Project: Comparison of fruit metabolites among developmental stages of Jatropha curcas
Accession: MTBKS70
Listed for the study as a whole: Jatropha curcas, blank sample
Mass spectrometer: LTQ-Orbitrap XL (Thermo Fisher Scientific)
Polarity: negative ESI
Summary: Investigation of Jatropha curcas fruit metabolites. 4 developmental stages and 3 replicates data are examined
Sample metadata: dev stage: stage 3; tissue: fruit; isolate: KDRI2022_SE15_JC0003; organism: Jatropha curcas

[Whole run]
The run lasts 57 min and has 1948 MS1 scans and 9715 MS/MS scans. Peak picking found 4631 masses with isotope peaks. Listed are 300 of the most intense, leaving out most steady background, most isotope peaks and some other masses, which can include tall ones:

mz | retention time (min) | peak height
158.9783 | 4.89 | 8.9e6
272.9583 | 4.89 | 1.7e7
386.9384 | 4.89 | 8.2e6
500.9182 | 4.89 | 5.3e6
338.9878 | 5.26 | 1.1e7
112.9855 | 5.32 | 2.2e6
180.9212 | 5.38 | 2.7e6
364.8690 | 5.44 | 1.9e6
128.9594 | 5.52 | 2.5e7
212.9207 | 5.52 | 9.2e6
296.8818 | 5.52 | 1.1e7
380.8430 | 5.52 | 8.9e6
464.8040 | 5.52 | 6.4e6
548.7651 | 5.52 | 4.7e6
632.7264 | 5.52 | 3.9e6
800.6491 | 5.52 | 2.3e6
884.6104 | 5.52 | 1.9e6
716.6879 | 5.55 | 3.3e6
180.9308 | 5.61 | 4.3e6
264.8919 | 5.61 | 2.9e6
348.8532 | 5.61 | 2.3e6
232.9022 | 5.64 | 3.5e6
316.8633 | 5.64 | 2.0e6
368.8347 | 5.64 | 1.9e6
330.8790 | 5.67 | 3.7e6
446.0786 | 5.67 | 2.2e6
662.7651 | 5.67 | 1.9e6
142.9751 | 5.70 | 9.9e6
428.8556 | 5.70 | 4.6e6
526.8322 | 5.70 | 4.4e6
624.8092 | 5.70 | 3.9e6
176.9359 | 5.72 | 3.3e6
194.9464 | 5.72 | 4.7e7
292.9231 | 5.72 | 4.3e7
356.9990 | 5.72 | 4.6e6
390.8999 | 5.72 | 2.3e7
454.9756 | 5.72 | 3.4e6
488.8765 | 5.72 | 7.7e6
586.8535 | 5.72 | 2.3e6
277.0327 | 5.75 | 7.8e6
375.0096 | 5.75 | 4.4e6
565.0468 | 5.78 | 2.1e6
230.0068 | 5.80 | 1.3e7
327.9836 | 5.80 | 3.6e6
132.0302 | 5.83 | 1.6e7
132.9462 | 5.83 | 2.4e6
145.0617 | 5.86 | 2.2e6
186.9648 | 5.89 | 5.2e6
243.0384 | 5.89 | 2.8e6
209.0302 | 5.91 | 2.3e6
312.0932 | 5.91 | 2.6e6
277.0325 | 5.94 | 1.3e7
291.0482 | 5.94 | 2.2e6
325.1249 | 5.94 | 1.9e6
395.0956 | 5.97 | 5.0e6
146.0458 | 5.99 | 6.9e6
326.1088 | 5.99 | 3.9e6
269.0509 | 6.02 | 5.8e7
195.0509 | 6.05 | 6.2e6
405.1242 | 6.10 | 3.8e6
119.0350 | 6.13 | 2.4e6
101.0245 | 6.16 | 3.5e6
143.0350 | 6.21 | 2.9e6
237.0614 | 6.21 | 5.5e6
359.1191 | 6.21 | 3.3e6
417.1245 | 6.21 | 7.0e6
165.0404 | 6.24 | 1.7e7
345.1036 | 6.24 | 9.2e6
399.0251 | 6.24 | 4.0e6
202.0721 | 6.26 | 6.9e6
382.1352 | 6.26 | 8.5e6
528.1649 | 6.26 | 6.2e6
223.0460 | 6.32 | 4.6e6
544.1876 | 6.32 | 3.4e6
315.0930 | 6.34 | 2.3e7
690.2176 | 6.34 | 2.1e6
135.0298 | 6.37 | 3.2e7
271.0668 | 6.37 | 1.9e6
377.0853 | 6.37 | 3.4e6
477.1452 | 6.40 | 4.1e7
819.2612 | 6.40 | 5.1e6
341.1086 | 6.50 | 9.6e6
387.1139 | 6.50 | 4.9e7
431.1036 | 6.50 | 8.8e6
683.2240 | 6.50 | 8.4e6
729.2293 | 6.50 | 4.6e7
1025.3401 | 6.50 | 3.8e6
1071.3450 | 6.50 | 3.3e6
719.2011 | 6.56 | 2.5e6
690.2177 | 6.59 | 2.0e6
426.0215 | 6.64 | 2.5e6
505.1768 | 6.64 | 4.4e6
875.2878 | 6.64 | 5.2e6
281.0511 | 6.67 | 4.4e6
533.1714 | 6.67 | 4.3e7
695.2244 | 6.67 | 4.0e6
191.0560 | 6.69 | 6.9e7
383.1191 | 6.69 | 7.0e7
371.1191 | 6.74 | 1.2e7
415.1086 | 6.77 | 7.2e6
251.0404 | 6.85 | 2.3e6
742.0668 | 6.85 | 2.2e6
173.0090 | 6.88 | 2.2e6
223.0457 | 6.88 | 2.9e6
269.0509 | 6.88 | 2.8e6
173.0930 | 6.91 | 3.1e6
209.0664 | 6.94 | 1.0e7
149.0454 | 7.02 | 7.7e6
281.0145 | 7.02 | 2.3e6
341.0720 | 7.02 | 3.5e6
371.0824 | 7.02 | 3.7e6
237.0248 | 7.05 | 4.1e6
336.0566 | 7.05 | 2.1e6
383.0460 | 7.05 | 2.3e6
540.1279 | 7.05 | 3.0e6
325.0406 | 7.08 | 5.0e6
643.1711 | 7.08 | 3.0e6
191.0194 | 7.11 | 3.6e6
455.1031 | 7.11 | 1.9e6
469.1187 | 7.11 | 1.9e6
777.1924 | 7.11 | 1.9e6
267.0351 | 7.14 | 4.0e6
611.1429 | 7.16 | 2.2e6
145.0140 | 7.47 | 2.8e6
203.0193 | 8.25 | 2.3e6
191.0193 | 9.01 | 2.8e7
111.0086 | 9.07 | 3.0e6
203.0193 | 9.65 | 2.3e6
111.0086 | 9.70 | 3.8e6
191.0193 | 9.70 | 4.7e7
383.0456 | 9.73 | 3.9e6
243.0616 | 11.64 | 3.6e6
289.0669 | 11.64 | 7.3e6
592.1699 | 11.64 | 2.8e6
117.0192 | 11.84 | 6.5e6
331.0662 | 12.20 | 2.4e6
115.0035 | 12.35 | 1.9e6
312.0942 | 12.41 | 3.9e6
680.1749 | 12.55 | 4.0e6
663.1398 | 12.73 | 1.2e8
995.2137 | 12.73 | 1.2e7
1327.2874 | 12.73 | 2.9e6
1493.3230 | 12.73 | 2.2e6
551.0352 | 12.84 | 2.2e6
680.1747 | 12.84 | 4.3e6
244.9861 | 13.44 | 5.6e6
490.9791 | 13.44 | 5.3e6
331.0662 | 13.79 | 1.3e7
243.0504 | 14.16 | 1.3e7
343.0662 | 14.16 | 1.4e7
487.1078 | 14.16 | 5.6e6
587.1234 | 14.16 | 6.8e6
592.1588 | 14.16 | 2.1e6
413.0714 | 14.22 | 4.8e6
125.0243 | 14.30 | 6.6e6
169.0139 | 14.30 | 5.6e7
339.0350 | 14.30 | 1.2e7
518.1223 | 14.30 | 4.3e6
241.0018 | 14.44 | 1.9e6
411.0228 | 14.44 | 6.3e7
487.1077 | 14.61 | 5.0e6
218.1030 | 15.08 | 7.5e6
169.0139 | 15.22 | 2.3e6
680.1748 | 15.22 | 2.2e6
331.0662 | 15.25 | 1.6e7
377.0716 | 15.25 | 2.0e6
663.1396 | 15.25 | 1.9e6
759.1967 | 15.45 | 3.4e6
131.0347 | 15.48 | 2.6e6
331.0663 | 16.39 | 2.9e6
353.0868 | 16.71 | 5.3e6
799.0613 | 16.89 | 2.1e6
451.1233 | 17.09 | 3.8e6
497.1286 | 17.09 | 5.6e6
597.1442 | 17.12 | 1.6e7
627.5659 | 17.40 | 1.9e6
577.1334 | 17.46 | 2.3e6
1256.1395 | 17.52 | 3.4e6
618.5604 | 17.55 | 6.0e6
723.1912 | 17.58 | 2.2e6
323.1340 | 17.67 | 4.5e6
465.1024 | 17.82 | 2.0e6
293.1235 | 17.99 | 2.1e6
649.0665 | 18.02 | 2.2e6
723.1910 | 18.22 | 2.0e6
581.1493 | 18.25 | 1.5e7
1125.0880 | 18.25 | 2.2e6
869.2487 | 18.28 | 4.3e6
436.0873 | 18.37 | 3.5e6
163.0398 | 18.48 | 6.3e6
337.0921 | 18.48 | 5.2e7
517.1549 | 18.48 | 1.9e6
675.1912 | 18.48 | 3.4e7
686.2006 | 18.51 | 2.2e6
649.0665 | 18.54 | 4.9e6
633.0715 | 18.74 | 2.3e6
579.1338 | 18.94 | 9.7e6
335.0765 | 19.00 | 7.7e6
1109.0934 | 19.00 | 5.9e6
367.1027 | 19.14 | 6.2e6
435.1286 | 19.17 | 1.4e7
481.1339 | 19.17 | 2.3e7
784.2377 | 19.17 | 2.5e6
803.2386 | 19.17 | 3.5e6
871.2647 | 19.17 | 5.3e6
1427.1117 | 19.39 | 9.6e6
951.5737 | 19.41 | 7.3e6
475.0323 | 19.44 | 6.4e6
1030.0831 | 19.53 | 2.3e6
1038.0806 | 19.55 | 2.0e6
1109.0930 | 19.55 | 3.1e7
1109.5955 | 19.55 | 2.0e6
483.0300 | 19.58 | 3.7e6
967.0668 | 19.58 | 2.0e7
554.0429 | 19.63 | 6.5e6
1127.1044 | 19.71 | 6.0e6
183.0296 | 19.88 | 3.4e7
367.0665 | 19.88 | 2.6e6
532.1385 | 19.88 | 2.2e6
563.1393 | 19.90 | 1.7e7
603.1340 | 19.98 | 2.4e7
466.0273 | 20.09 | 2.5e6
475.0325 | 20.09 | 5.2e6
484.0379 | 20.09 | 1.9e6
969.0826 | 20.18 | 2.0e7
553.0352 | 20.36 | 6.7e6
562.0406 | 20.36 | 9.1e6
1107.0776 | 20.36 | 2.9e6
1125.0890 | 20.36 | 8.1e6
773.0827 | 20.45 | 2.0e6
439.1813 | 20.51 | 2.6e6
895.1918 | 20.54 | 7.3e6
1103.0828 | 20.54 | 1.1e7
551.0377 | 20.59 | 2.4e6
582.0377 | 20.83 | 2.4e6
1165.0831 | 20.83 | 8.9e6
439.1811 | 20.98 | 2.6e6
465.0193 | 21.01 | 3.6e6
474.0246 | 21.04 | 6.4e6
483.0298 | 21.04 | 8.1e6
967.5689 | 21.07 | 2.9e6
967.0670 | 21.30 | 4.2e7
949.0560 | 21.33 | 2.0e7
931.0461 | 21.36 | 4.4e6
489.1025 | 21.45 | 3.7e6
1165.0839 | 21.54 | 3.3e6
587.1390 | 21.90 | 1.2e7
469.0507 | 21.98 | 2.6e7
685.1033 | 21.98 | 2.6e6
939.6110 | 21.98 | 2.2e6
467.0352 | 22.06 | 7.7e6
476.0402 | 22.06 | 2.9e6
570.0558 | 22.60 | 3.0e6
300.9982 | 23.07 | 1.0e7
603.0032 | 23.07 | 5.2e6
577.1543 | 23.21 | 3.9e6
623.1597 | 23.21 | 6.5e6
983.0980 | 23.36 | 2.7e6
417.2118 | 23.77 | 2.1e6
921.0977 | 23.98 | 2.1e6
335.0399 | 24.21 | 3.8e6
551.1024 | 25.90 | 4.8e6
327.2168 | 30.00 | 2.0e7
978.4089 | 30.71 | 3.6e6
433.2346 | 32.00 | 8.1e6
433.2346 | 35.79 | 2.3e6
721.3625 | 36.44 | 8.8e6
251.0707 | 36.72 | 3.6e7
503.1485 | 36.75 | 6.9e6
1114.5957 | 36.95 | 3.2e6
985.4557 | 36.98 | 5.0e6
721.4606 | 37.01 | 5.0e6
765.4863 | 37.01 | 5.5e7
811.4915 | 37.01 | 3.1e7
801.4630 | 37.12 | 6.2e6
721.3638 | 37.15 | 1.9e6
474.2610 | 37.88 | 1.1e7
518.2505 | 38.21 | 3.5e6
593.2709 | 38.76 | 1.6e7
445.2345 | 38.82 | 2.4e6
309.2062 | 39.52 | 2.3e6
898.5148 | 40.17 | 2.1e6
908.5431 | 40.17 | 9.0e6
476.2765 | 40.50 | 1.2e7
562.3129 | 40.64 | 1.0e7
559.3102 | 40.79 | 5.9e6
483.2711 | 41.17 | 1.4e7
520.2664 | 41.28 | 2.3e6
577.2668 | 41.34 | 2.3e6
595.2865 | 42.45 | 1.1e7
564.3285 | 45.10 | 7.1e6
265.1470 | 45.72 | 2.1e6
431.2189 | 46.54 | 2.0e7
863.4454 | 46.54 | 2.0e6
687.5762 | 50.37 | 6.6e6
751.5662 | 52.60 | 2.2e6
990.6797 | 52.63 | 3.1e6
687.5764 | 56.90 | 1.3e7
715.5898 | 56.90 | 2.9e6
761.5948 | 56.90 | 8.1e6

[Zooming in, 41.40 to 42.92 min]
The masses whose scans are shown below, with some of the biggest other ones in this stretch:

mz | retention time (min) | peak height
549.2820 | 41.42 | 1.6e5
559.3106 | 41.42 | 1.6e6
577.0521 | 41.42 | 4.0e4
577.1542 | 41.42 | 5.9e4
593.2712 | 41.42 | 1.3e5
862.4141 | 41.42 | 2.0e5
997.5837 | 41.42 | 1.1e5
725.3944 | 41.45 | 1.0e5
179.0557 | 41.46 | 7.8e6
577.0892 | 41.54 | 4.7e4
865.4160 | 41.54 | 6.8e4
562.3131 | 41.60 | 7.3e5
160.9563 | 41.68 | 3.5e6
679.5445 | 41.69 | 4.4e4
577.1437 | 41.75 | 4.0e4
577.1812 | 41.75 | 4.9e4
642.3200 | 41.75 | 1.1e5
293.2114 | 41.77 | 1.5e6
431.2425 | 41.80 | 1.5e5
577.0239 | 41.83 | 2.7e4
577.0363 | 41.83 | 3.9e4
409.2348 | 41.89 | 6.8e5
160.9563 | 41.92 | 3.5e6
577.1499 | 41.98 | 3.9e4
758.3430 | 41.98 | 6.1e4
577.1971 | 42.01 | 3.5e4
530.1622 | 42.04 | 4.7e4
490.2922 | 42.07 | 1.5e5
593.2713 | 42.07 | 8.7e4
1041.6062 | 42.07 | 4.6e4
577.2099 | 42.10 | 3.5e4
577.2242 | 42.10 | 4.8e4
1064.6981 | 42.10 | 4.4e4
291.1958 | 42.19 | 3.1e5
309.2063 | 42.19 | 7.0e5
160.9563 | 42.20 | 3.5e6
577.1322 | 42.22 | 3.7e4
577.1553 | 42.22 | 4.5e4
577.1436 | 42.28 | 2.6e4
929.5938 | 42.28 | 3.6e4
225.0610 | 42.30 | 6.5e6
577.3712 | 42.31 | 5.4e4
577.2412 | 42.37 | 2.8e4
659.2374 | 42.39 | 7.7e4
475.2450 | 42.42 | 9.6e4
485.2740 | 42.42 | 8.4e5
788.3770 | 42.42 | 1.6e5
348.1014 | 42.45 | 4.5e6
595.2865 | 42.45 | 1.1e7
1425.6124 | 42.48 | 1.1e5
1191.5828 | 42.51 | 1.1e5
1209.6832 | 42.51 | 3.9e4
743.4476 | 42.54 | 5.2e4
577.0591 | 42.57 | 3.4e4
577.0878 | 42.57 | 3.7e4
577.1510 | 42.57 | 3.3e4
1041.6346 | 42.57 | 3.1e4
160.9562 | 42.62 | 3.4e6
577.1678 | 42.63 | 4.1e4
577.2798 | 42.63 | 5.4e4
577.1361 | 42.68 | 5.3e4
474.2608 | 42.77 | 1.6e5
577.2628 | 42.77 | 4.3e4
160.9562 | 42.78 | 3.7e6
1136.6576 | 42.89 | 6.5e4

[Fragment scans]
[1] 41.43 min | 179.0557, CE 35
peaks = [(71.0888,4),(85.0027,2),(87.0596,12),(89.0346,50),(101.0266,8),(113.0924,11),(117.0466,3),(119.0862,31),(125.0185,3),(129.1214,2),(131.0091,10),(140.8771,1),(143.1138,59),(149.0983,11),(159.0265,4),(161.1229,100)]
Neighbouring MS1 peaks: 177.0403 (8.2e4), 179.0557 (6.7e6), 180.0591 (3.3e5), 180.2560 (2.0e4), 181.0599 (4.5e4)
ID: Ion formula probably C6H11O6-. This ion alone may not settle the call. Much of the strong signal is not assigned to this ion.

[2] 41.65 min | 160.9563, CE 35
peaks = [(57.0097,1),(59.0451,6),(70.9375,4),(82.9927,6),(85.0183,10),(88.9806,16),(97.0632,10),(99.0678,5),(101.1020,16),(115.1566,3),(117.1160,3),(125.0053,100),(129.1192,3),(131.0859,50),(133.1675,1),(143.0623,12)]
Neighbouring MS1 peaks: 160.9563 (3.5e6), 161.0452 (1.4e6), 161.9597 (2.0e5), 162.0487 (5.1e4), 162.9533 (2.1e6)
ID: Ion formula probably C6H3Cl2O-. This scan alone may not settle the call. Much of the strong signal is not assigned to this ion.

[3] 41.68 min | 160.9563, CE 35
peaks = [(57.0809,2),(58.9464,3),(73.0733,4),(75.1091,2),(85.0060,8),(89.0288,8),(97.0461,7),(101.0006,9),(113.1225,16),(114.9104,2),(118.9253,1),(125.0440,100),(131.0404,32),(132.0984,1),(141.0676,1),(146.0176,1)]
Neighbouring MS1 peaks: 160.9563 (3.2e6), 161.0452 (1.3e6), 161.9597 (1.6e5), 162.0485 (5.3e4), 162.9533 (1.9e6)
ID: Ion formula probably C6H3Cl2O-. This scan alone may not settle the call. Much of the strong signal is not assigned to this ion.

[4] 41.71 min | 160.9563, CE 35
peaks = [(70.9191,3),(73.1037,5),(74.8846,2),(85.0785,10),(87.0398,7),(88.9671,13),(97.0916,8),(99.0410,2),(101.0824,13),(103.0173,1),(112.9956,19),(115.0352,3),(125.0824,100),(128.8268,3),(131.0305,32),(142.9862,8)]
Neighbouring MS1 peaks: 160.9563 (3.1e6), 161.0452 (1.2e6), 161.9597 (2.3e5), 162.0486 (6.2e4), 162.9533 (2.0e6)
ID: Ion formula probably C6H3Cl2O-. This scan alone may not settle the call. Much of the strong signal is not assigned to this ion.

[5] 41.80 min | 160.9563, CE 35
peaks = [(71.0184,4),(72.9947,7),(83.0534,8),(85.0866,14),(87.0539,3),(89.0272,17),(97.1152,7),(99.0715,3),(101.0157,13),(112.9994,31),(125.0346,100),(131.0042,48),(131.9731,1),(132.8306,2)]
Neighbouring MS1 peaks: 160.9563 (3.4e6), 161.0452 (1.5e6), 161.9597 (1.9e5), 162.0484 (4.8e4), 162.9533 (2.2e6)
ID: Ion formula probably C6H3Cl2O-. May be an in-source fragment. Much of the strong signal is not assigned to this ion.

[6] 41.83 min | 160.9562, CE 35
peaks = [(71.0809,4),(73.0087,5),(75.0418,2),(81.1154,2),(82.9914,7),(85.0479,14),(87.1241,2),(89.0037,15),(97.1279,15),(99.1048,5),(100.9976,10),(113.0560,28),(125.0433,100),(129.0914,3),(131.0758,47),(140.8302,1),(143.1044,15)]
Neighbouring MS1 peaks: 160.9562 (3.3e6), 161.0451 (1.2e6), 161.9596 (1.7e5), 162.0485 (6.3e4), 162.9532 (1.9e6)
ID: Ion formula C6H3Cl2O-; adduct and structure open. This scan alone may not settle the call. Much of the strong signal is not assigned to this ion.

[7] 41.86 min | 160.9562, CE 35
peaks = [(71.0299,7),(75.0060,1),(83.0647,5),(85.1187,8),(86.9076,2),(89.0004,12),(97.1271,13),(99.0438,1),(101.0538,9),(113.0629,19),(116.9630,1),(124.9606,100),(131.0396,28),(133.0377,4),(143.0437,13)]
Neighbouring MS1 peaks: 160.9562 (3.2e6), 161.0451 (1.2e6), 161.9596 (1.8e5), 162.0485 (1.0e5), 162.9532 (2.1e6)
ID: Ion formula C6H3Cl2O-; adduct and structure open. This scan alone may not settle the call. Much of the strong signal is not assigned to this ion.

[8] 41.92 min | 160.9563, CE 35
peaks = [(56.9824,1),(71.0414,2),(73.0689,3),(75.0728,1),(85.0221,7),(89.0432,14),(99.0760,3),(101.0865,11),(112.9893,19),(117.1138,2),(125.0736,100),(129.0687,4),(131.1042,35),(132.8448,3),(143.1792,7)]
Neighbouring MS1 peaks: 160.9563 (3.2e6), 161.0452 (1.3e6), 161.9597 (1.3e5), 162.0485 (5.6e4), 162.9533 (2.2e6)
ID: Ion formula C6H3Cl2O-; adduct and structure open. This scan alone may not settle the call. Much of the strong signal is not assigned to this ion.

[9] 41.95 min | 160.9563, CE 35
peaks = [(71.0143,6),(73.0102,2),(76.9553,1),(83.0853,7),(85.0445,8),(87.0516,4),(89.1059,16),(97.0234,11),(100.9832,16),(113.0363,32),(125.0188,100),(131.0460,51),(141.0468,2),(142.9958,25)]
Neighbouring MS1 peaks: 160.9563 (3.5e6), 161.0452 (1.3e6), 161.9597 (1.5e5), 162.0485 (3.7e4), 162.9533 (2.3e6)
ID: Ion formula C6H3Cl2O-; adduct and structure open. This scan alone may not settle the call. Much of the strong signal is not assigned to this ion.

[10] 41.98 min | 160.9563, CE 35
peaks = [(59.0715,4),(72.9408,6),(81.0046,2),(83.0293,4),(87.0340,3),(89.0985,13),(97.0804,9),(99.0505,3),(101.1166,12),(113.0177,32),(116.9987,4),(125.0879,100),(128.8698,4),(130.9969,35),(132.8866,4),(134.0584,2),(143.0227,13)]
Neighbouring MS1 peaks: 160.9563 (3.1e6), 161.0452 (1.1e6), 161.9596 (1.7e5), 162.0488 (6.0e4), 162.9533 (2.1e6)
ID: Ion formula C6H3Cl2O-; adduct and structure open. This scan alone may not settle the call. Much of the strong signal is not assigned to this ion.

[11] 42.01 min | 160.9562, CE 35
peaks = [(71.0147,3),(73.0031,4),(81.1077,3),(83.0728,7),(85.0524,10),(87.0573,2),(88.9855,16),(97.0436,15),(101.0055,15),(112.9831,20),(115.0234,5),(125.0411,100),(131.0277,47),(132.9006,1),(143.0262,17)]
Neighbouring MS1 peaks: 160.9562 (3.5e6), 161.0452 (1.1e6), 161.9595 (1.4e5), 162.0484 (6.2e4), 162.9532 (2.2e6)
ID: Ion formula C6H3Cl2O-; adduct and structure open. This scan alone may not settle the call. Much of the strong signal is not assigned to this ion.

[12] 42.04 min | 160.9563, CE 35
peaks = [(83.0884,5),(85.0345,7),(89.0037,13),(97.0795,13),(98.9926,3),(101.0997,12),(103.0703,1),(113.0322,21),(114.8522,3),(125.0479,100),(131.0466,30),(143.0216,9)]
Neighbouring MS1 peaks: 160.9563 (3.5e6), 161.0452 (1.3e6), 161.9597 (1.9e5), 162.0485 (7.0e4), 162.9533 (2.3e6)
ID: Ion formula C6H3Cl2O-; adduct and structure open. This scan alone may not settle the call. Much of the strong signal is not assigned to this ion.

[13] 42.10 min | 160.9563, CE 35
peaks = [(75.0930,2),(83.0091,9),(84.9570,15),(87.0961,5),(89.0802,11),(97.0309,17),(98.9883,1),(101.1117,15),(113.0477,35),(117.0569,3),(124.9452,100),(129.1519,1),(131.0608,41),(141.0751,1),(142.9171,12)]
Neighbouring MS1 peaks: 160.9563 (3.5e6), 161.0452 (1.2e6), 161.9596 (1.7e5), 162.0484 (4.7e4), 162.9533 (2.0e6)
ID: Ion formula C6H3Cl2O-; adduct and structure open. This scan alone may not settle the call. Much of the strong signal is not assigned to this ion.

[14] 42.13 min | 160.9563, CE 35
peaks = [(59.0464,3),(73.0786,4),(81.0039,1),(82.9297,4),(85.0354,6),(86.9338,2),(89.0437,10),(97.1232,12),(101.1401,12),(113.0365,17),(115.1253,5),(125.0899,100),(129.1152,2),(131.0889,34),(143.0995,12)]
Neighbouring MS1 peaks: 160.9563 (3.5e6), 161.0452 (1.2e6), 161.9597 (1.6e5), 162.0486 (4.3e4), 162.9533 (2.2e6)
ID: Ion formula C6H3Cl2O-; adduct and structure open. This scan alone may not settle the call. Much of the strong signal is not assigned to this ion.

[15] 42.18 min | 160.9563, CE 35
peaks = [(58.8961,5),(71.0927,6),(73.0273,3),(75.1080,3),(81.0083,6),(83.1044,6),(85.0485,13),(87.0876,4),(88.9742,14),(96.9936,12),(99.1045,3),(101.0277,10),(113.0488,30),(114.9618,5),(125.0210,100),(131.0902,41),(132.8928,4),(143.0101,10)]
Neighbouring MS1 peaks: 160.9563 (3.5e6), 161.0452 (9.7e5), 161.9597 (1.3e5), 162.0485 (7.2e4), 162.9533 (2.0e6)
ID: Ion formula C6H3Cl2O-; adduct and structure open. This scan alone may not settle the call. Much of the strong signal is not assigned to this ion.

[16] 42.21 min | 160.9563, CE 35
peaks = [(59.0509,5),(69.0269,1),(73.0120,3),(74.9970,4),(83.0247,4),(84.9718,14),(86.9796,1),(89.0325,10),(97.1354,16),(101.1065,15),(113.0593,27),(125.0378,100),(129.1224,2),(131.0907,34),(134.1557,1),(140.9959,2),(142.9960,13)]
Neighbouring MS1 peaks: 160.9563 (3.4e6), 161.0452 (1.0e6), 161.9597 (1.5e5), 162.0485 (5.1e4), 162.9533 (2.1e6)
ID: Ion formula probably C6H3Cl2O-. May be an in-source fragment. Much of the strong signal is not assigned to this ion.

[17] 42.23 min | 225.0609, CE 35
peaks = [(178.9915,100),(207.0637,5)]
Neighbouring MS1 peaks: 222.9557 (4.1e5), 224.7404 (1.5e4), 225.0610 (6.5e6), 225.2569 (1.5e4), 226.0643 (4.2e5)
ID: Ion formula probably C7H13O8-. Much of the strong signal is not assigned to this ion.

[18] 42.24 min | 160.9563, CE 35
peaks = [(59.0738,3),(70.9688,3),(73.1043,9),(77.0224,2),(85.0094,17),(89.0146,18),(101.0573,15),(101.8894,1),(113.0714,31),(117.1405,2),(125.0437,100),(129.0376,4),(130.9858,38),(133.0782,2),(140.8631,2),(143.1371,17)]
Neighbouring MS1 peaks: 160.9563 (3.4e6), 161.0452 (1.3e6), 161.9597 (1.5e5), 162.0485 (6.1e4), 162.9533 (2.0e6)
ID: Ion formula probably C6H3Cl2O-. May be an in-source fragment. Much of the strong signal is not assigned to this ion.

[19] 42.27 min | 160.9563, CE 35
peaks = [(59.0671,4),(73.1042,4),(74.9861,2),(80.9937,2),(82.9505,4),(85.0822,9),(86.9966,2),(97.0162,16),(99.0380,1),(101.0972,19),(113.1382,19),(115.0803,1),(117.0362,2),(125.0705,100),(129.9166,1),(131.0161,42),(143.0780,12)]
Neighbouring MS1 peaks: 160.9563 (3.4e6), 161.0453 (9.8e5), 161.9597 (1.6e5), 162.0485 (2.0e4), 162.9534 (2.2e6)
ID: Ion formula probably C6H3Cl2O-. May be an in-source fragment. Much of the strong signal is not assigned to this ion.

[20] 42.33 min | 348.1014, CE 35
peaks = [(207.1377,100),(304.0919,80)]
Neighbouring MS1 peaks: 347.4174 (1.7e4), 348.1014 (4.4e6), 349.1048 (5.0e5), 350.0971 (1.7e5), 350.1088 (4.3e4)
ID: Ion formula probably C16H18N3O4S-. This scan alone may not settle the call.

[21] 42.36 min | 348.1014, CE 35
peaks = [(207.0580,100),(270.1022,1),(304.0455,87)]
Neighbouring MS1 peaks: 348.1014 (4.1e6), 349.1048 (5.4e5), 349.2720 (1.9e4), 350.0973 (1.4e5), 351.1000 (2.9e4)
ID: Tentatively Ampicillin, CC1(C)SC2C(NC(=O)C(N)c3ccccc3)C(=O)N2C1C(=O)O or a related isomer (C16H19N3O4S, [M-H]-). This scan alone may not settle the call. Estimated probability 0.56.

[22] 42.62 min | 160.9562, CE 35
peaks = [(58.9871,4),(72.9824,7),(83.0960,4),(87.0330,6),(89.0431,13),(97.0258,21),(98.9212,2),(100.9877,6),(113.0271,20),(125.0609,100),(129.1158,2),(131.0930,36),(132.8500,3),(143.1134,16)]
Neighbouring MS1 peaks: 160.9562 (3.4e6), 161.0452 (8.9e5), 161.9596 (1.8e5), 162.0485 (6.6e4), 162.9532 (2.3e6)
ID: Ion formula probably C6H3Cl2O-. This scan alone may not settle the call. Much of the strong signal is not assigned to this ion.

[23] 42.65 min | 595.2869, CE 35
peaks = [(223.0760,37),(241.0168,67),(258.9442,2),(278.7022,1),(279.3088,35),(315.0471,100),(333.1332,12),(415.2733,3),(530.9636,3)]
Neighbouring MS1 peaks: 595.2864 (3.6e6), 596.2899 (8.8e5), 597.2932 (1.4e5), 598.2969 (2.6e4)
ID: A weak lead: LPI 18:2, C27H49O12P, [M-H]-. Estimated probability 0.55.
Annotated peaks: m/z 333.1332 C11H26O9P-

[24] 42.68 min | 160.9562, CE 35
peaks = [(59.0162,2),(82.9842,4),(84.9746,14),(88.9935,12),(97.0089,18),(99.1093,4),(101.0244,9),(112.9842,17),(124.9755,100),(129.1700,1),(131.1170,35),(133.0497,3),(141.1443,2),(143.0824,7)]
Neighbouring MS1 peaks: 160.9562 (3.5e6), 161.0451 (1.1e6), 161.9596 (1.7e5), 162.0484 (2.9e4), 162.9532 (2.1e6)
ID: Ion formula probably C6H3Cl2O-. This scan alone may not settle the call. Much of the strong signal is not assigned to this ion.

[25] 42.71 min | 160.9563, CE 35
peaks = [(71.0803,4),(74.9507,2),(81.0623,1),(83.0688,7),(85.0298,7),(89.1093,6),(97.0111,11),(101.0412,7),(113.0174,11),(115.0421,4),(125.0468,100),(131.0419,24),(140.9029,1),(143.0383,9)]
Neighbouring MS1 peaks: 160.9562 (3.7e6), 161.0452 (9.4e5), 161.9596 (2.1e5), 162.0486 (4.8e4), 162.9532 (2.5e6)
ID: Ion formula probably C6H3Cl2O-. This scan alone may not settle the call. Much of the strong signal is not assigned to this ion.

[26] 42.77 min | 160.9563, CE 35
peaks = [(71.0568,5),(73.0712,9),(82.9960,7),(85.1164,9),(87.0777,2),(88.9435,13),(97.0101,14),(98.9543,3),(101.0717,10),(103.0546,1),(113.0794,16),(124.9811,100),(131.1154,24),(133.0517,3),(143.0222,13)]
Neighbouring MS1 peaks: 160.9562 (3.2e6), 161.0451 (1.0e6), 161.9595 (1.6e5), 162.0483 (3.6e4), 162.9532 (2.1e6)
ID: Ion formula probably C6H3Cl2O-. This scan alone may not settle the call. Estimated probability 0.77.
Chance of each structure for C6H4Cl2O [M-H]-: 2,5-Dichlorophenol, Oc1cc(Cl)ccc1Cl: 0.21; 3,4-Dichlorophenol, Oc1ccc(Cl)c(Cl)c1: 0.07; 2,4-Dichlorophenol, Oc1ccc(Cl)cc1Cl: 0.03; none of these: 0.69

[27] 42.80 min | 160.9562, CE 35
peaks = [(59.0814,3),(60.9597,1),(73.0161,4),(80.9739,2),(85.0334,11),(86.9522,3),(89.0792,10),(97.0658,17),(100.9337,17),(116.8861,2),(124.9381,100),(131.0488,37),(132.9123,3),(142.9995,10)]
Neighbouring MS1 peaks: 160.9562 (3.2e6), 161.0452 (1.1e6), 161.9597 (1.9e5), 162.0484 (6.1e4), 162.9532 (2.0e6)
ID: Ion formula probably C6H3Cl2O-. This scan alone may not settle the call.

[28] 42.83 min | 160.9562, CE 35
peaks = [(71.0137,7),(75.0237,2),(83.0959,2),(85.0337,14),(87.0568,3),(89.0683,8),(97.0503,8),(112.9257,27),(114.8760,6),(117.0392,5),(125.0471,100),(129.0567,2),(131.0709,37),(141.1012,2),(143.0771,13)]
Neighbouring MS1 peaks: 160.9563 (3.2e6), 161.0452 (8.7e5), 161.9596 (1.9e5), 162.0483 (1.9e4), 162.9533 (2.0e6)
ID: Ion formula probably C6H3Cl2O-. This scan alone may not settle the call. Much of the strong signal is not assigned to this ion.

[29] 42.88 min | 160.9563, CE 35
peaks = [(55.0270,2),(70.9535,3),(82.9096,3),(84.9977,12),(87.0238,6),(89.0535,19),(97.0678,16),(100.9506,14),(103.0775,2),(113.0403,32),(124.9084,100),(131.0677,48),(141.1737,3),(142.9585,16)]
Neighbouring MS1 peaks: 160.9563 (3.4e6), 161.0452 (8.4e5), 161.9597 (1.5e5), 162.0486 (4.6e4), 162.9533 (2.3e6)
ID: Ion formula probably C6H3Cl2O-. May be an in-source fragment. Much of the strong signal is not assigned to this ion.

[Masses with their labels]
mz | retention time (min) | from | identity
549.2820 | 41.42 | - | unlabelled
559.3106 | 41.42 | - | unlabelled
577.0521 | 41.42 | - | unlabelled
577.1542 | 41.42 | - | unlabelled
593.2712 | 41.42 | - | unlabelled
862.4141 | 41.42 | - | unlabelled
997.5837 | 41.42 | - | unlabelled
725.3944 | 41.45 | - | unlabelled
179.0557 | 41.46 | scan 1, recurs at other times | tentatively C6H11O6- (the spectrum may be mixed) (perhaps background, or a peak's tail)
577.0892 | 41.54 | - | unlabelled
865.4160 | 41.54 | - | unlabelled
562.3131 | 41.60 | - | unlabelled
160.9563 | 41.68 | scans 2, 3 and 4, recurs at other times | tentatively C6H3Cl2O- (the spectrum may be mixed) (perhaps background, or a peak's tail)
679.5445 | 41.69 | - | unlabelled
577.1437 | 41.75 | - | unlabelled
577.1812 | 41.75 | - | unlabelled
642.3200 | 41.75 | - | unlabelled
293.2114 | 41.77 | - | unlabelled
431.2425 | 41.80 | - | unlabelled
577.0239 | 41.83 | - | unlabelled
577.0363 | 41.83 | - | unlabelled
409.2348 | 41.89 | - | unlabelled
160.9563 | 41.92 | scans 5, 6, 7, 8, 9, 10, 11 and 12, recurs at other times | tentatively C6H3Cl2O- (the spectrum may be mixed) (perhaps background, or a peak's tail)
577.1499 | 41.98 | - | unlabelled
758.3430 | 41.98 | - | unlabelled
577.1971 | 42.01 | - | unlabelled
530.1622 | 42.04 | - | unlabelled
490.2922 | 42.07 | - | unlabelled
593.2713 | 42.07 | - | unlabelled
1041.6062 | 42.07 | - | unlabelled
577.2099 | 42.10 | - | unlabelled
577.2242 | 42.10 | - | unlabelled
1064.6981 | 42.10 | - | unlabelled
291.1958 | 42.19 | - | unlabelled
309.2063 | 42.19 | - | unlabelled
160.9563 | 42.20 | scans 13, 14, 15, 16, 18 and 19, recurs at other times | probably C6H3Cl2O- (the spectrum may be mixed) (perhaps background, or a peak's tail)
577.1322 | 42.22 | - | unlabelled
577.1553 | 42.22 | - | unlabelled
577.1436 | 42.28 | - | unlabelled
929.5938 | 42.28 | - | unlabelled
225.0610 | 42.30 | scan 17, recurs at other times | tentatively C7H13O8- (the spectrum may be mixed) (perhaps background, or a peak's tail)
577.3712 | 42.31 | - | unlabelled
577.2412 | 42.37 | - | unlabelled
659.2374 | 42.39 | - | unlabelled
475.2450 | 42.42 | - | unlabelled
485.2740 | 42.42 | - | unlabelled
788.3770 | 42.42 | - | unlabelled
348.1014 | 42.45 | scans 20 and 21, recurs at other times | tentatively Ampicillin or an isomer, C16H19N3O4S [M-H]- (perhaps background, or a peak's tail)
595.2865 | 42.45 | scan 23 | tentatively LPI 18:2, C27H49O12P [M-H]-
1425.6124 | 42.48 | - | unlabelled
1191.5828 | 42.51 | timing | probably [2M-H]- of the molecule that gives 595.2865 (tentatively LPI 18:2)
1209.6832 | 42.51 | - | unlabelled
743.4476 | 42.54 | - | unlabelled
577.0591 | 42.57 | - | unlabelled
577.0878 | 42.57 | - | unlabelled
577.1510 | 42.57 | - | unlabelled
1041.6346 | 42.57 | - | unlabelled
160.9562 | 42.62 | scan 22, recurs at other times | tentatively C6H3Cl2O- (the spectrum may be mixed) (perhaps background, or a peak's tail)
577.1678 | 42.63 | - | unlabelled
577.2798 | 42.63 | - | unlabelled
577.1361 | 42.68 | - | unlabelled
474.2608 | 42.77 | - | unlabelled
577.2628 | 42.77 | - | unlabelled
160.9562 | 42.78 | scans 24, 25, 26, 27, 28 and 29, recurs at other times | tentatively C6H3Cl2O- (the spectrum may be mixed) (perhaps background, or a peak's tail)
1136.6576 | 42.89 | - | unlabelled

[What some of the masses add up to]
- At 42.45 min, 2 masses probably come from one molecule, tentatively LPI 18:2 (C27H49O12P): 595.2865 [M-H]- and 1191.5828 [2M-H]-.